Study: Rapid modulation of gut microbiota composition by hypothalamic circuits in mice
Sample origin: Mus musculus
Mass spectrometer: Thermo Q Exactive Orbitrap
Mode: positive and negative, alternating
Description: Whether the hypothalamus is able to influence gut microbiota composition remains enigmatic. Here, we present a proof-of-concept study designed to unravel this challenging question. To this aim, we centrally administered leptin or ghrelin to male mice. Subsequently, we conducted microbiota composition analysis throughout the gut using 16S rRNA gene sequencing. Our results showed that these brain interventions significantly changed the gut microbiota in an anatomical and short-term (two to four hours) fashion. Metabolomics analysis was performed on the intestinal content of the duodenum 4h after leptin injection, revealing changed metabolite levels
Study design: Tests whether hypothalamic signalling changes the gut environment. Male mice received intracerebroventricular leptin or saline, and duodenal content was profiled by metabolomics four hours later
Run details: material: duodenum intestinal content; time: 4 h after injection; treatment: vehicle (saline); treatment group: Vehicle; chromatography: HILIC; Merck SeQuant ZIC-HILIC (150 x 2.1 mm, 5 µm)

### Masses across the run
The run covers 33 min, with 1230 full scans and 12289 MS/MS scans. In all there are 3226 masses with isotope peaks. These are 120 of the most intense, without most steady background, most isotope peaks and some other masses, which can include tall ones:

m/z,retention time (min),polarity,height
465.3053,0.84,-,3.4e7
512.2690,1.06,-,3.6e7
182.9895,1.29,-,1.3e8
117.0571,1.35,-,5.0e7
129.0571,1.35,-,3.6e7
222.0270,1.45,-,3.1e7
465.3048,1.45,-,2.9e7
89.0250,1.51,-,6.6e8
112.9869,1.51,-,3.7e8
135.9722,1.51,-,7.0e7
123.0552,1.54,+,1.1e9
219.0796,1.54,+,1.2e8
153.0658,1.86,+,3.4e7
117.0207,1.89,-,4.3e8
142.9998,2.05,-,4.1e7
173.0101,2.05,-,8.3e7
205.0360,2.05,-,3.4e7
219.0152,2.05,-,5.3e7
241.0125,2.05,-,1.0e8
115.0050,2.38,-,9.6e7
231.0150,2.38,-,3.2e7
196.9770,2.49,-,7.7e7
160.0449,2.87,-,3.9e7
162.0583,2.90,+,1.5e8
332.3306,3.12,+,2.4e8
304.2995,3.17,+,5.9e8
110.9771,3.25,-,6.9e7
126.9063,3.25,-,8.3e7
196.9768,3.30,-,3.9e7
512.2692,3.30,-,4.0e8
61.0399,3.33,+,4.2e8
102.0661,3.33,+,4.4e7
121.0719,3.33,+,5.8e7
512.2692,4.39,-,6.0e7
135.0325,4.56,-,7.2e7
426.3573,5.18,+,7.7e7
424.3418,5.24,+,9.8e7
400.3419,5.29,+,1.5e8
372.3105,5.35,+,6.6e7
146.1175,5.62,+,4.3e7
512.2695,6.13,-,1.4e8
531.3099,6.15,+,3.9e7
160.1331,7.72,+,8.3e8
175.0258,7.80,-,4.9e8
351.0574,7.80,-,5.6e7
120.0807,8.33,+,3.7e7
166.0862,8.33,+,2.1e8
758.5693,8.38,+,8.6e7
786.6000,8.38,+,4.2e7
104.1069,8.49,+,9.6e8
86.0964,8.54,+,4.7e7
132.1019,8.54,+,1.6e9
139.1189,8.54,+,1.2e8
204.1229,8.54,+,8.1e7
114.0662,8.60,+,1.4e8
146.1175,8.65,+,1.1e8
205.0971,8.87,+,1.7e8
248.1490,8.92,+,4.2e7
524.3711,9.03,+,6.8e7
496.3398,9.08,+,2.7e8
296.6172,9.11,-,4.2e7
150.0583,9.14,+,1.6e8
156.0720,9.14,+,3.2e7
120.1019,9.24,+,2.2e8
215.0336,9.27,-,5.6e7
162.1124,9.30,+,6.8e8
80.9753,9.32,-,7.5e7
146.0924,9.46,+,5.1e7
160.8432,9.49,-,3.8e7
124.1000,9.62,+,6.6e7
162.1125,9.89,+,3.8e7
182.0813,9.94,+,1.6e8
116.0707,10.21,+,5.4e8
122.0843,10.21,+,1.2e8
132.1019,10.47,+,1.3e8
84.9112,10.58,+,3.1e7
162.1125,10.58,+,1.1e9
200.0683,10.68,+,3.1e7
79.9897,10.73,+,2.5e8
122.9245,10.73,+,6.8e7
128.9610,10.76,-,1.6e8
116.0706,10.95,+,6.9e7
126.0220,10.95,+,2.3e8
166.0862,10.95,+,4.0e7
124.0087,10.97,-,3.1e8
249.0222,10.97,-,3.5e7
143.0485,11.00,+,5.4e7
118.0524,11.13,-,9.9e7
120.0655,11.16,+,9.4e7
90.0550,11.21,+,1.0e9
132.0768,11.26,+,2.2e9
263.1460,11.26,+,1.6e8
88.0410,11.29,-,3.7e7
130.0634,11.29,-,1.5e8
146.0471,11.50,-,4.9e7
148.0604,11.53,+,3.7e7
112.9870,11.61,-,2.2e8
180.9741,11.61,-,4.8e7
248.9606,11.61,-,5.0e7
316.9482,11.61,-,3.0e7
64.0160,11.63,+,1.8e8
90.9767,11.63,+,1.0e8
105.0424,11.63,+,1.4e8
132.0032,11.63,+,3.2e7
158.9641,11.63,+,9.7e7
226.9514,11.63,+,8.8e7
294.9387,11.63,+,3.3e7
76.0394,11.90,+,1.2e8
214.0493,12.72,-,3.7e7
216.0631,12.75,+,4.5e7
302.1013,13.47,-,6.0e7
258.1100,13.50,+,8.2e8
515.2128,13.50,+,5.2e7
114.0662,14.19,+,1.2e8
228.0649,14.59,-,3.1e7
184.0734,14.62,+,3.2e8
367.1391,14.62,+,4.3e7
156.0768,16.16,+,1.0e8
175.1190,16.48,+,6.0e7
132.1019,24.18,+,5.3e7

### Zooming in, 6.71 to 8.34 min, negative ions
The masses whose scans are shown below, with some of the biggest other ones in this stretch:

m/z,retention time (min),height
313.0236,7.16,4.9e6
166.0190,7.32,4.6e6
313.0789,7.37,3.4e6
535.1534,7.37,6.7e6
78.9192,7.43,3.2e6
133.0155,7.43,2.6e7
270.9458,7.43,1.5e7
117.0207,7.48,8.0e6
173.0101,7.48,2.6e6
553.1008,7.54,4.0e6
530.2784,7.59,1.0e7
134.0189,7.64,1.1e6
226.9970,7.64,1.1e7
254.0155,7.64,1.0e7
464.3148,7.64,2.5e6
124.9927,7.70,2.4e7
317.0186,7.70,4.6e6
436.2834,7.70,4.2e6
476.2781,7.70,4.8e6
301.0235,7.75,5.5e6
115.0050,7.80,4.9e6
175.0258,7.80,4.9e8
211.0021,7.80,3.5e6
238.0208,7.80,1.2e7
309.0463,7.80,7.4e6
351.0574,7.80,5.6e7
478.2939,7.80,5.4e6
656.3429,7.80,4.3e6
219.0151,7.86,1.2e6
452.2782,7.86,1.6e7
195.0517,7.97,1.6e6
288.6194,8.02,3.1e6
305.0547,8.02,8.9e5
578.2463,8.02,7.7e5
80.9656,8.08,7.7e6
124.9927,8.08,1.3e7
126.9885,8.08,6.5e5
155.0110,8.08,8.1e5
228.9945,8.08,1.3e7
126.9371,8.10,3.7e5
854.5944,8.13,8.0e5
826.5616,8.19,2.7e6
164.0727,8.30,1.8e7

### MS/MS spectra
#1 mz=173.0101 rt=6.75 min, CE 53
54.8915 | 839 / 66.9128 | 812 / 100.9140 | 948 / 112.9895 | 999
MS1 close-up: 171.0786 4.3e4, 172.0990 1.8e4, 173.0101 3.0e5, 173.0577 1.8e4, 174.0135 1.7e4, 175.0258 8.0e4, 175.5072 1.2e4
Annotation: Likely inorganic or metal-containing ion. (p = 0.65)

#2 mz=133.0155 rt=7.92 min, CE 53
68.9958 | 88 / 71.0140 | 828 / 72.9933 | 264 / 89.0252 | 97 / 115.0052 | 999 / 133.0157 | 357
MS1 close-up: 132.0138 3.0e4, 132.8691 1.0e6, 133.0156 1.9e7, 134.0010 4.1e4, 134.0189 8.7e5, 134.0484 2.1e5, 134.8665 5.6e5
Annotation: Best ion formula, uncertain: C5HN4O-. This scan alone may not settle the call.

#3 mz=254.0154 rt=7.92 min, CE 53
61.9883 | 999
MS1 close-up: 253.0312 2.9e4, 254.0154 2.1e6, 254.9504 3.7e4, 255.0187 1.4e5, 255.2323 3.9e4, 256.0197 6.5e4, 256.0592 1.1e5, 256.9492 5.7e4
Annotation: Ranked ion formulas (unconfirmed): C7H12NO5S2- 0.18.

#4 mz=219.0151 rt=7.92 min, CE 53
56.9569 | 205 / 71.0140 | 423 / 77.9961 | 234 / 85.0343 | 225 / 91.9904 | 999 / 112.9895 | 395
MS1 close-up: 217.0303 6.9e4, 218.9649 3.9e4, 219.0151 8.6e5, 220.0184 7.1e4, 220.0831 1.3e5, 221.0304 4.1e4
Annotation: Best ion formula, uncertain: C7H7O8-. This scan alone may not settle the call. (p = 0.74).
Peak assignments:
  71.0140: C3H3O2- (C4H4O6 lost)

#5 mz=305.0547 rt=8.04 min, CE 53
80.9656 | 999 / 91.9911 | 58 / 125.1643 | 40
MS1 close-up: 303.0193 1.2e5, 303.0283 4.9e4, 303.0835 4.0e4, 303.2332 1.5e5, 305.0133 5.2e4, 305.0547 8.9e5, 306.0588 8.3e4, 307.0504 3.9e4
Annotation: Ranked ion formulas (unconfirmed): C8H17O10S- 0.45.

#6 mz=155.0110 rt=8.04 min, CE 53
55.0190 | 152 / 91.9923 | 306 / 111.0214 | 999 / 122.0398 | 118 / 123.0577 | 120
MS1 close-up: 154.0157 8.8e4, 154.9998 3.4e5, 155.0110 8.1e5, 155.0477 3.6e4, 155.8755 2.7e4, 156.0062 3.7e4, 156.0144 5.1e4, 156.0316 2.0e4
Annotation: Mass differences fit CO2 to 111.0214. Low-mass fragments fit 55.0190 C3H3O-.

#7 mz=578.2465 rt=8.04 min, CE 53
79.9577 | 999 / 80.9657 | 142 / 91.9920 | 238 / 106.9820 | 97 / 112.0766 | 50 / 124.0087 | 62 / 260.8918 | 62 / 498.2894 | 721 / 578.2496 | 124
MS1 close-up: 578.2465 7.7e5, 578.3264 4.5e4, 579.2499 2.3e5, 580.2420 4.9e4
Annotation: [M-H]- of C26H45NO9S2; probably Taurochenodeoxycholic acid 3-sulfate, CC(CCC(=O)NCCS(=O)(=O)O)C1CCC2C3C(O)CC4CC(OS(=O)(=O)O)CCC4(C)C3CCC12C or a near isomer. (p = 0.75). Likely class: Steroids and steroid derivatives.
Ranked candidates for C26H45NO9S2 [M-H]-:
  Taurochenodeoxycholic acid 3-sulfate, CC(CCC(=O)NCCS(=O)(=O)O)C1CCC2C3C(O)CC4CC(OS(=O)(=O)O)CCC4(C)C3CCC12C (19%)
  Taurochenodeoxycholic acid 7-sulfate, CC(CCC(=O)NCCS(=O)(=O)O)C1CCC2C3C(OS(=O)(=O)O)CC4CC(O)CCC4(C)C3CCC12C (18%)
  taurodeoxycholic acid 3-sulfate, CC(CCC(=O)NCCS(=O)(=O)O)C1CCC2C3CCC4CC(OS(=O)(=O)O)CCC4(C)C3CC(O)C12C (11%)
  other (52%)
Peak assignments:
  80.9657: HO3S-
  112.0766: C6H10NO-
  498.2894: C26H44NO6S- (SO3 lost)
  578.2496: C26H44NO9S2- (precursor)

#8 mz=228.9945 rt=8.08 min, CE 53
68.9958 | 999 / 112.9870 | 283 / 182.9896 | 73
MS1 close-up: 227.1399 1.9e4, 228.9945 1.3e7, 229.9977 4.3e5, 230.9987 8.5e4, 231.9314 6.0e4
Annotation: Best ion formula, uncertain: C4H3F6O4-. (p = 0.84).
Peak assignments:
  68.9958: CF3- (C3H3F3O4 lost)
  182.9896: C3HF6O2- (CH2O2 lost)

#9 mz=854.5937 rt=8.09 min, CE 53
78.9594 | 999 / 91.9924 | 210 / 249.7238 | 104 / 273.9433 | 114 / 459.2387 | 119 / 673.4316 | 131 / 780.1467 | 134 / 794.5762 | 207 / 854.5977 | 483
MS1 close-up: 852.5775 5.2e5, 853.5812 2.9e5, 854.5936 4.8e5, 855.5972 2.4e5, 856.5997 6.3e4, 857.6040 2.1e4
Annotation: Likely formula C46H84NO8P ([M+HCOO]-, ion C47H85NO10P-). This scan alone may not settle the call. (p = 0.71).
Peak assignments:
  78.9594: O3P-
  459.2387: C26H35O7-
  673.4316: C35H64NO9P-•
  854.5977: C47H85NO10P- (precursor)

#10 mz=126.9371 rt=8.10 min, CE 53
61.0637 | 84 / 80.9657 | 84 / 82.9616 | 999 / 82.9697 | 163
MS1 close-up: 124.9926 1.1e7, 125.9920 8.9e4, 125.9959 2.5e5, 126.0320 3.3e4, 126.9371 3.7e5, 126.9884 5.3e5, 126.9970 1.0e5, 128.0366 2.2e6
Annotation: Likely inorganic or metal-containing ion. (p = 0.80) The spectrum may be mixed.

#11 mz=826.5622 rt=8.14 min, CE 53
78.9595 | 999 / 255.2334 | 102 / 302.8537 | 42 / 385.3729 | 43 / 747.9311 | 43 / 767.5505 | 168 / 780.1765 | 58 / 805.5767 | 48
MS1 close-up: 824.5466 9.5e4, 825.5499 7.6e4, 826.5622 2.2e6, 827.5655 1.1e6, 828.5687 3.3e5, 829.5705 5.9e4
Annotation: Best ion formula, uncertain: C45H81NO10P-. This scan alone may not settle the call. (p = 0.69).
Peak assignments:
  78.9595: O3P-
  255.2334: C16H31O2-

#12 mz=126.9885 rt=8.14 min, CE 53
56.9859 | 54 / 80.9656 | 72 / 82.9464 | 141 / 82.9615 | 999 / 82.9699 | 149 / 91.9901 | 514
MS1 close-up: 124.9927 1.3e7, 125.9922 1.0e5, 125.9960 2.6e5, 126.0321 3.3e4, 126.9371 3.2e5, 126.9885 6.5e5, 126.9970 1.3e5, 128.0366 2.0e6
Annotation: Likely inorganic or metal-containing ion. (p = 0.80)

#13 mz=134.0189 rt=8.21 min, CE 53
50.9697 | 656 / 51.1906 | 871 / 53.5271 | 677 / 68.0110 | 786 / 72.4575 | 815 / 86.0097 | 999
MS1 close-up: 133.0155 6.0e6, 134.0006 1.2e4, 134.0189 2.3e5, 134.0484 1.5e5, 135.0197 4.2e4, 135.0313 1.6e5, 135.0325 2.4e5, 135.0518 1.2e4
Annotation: Best ion formula, uncertain: C5HN4O-. The selected precursor is its M+1 isotope peak.

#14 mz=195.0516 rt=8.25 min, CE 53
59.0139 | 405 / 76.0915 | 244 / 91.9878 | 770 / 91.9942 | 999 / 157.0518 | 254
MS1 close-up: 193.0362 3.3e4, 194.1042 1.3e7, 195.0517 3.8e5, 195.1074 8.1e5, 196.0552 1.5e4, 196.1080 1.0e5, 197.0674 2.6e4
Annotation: Best ion formula, uncertain: C6H11O7-. The call may need more than this one scan. Much of the strong signal is not assigned to this ion. The spectrum may be mixed.

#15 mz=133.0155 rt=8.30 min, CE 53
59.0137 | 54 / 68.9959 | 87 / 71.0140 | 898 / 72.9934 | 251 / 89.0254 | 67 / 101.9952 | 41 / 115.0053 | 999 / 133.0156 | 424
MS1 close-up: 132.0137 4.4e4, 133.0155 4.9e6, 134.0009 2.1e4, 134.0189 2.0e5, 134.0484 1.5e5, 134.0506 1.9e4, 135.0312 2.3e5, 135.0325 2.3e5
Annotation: Best ion formula, uncertain: C5HN4O-. This scan alone may not settle the call.

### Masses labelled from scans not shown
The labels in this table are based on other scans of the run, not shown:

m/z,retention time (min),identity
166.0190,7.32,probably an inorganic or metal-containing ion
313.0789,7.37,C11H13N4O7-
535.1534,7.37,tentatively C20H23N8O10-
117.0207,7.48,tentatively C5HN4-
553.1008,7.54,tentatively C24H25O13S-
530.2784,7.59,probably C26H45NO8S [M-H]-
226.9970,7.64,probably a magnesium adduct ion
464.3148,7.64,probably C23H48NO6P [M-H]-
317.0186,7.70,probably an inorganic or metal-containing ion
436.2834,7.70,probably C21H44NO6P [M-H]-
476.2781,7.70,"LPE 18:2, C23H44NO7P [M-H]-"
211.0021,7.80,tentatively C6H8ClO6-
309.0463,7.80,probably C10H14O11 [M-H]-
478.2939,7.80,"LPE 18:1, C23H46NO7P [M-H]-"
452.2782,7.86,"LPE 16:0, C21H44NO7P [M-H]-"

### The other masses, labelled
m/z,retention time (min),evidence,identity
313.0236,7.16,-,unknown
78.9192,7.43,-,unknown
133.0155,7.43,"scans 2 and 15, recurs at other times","tentatively C5HN4O- (perhaps background, or a peak's tail)"
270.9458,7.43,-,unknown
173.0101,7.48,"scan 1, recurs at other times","probably an inorganic or metal-containing ion (perhaps background, or a peak's tail)"
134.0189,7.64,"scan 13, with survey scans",probably an isotope peak of 133.0155
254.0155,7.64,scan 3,unknown
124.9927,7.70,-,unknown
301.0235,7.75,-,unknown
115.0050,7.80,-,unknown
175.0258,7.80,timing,probably [M-H]- of the molecule that gives 211.0021 (tentatively C6H8O6)
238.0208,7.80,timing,probably [M+NO3]- of the molecule that gives 211.0021 (tentatively C6H8O6)
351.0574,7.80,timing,probably [2M-H]- of the molecule that gives 211.0021 (tentatively C6H8O6)
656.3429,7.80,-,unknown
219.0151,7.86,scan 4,tentatively C7H7O8-
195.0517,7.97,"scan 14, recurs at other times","tentatively C6H11O7- (the spectrum may be mixed) (perhaps background, or a peak's tail)"
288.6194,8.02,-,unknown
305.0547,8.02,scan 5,unknown
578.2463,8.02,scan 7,"likely Taurochenodeoxycholic acid 3-sulfate or an isomer, C26H45NO9S2 [M-H]-"
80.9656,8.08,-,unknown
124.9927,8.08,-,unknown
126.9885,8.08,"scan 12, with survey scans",probably an isotope peak of 124.9927
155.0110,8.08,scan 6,unknown
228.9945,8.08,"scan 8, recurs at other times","tentatively C4H3F6O4- (perhaps background, or a peak's tail)"
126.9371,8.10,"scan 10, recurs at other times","probably an inorganic or metal-containing ion (perhaps background, or a peak's tail)"
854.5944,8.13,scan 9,probably C46H84NO8P [M+HCOO]-
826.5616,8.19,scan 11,tentatively C45H81NO10P-
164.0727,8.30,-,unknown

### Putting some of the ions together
- At 7.80 min, 4 masses probably come from one molecule, C6H8O6: 211.0021 [M+Cl]-, 175.0258 [M-H]-, 238.0208 [M+NO3]- and 351.0574 [2M-H]-.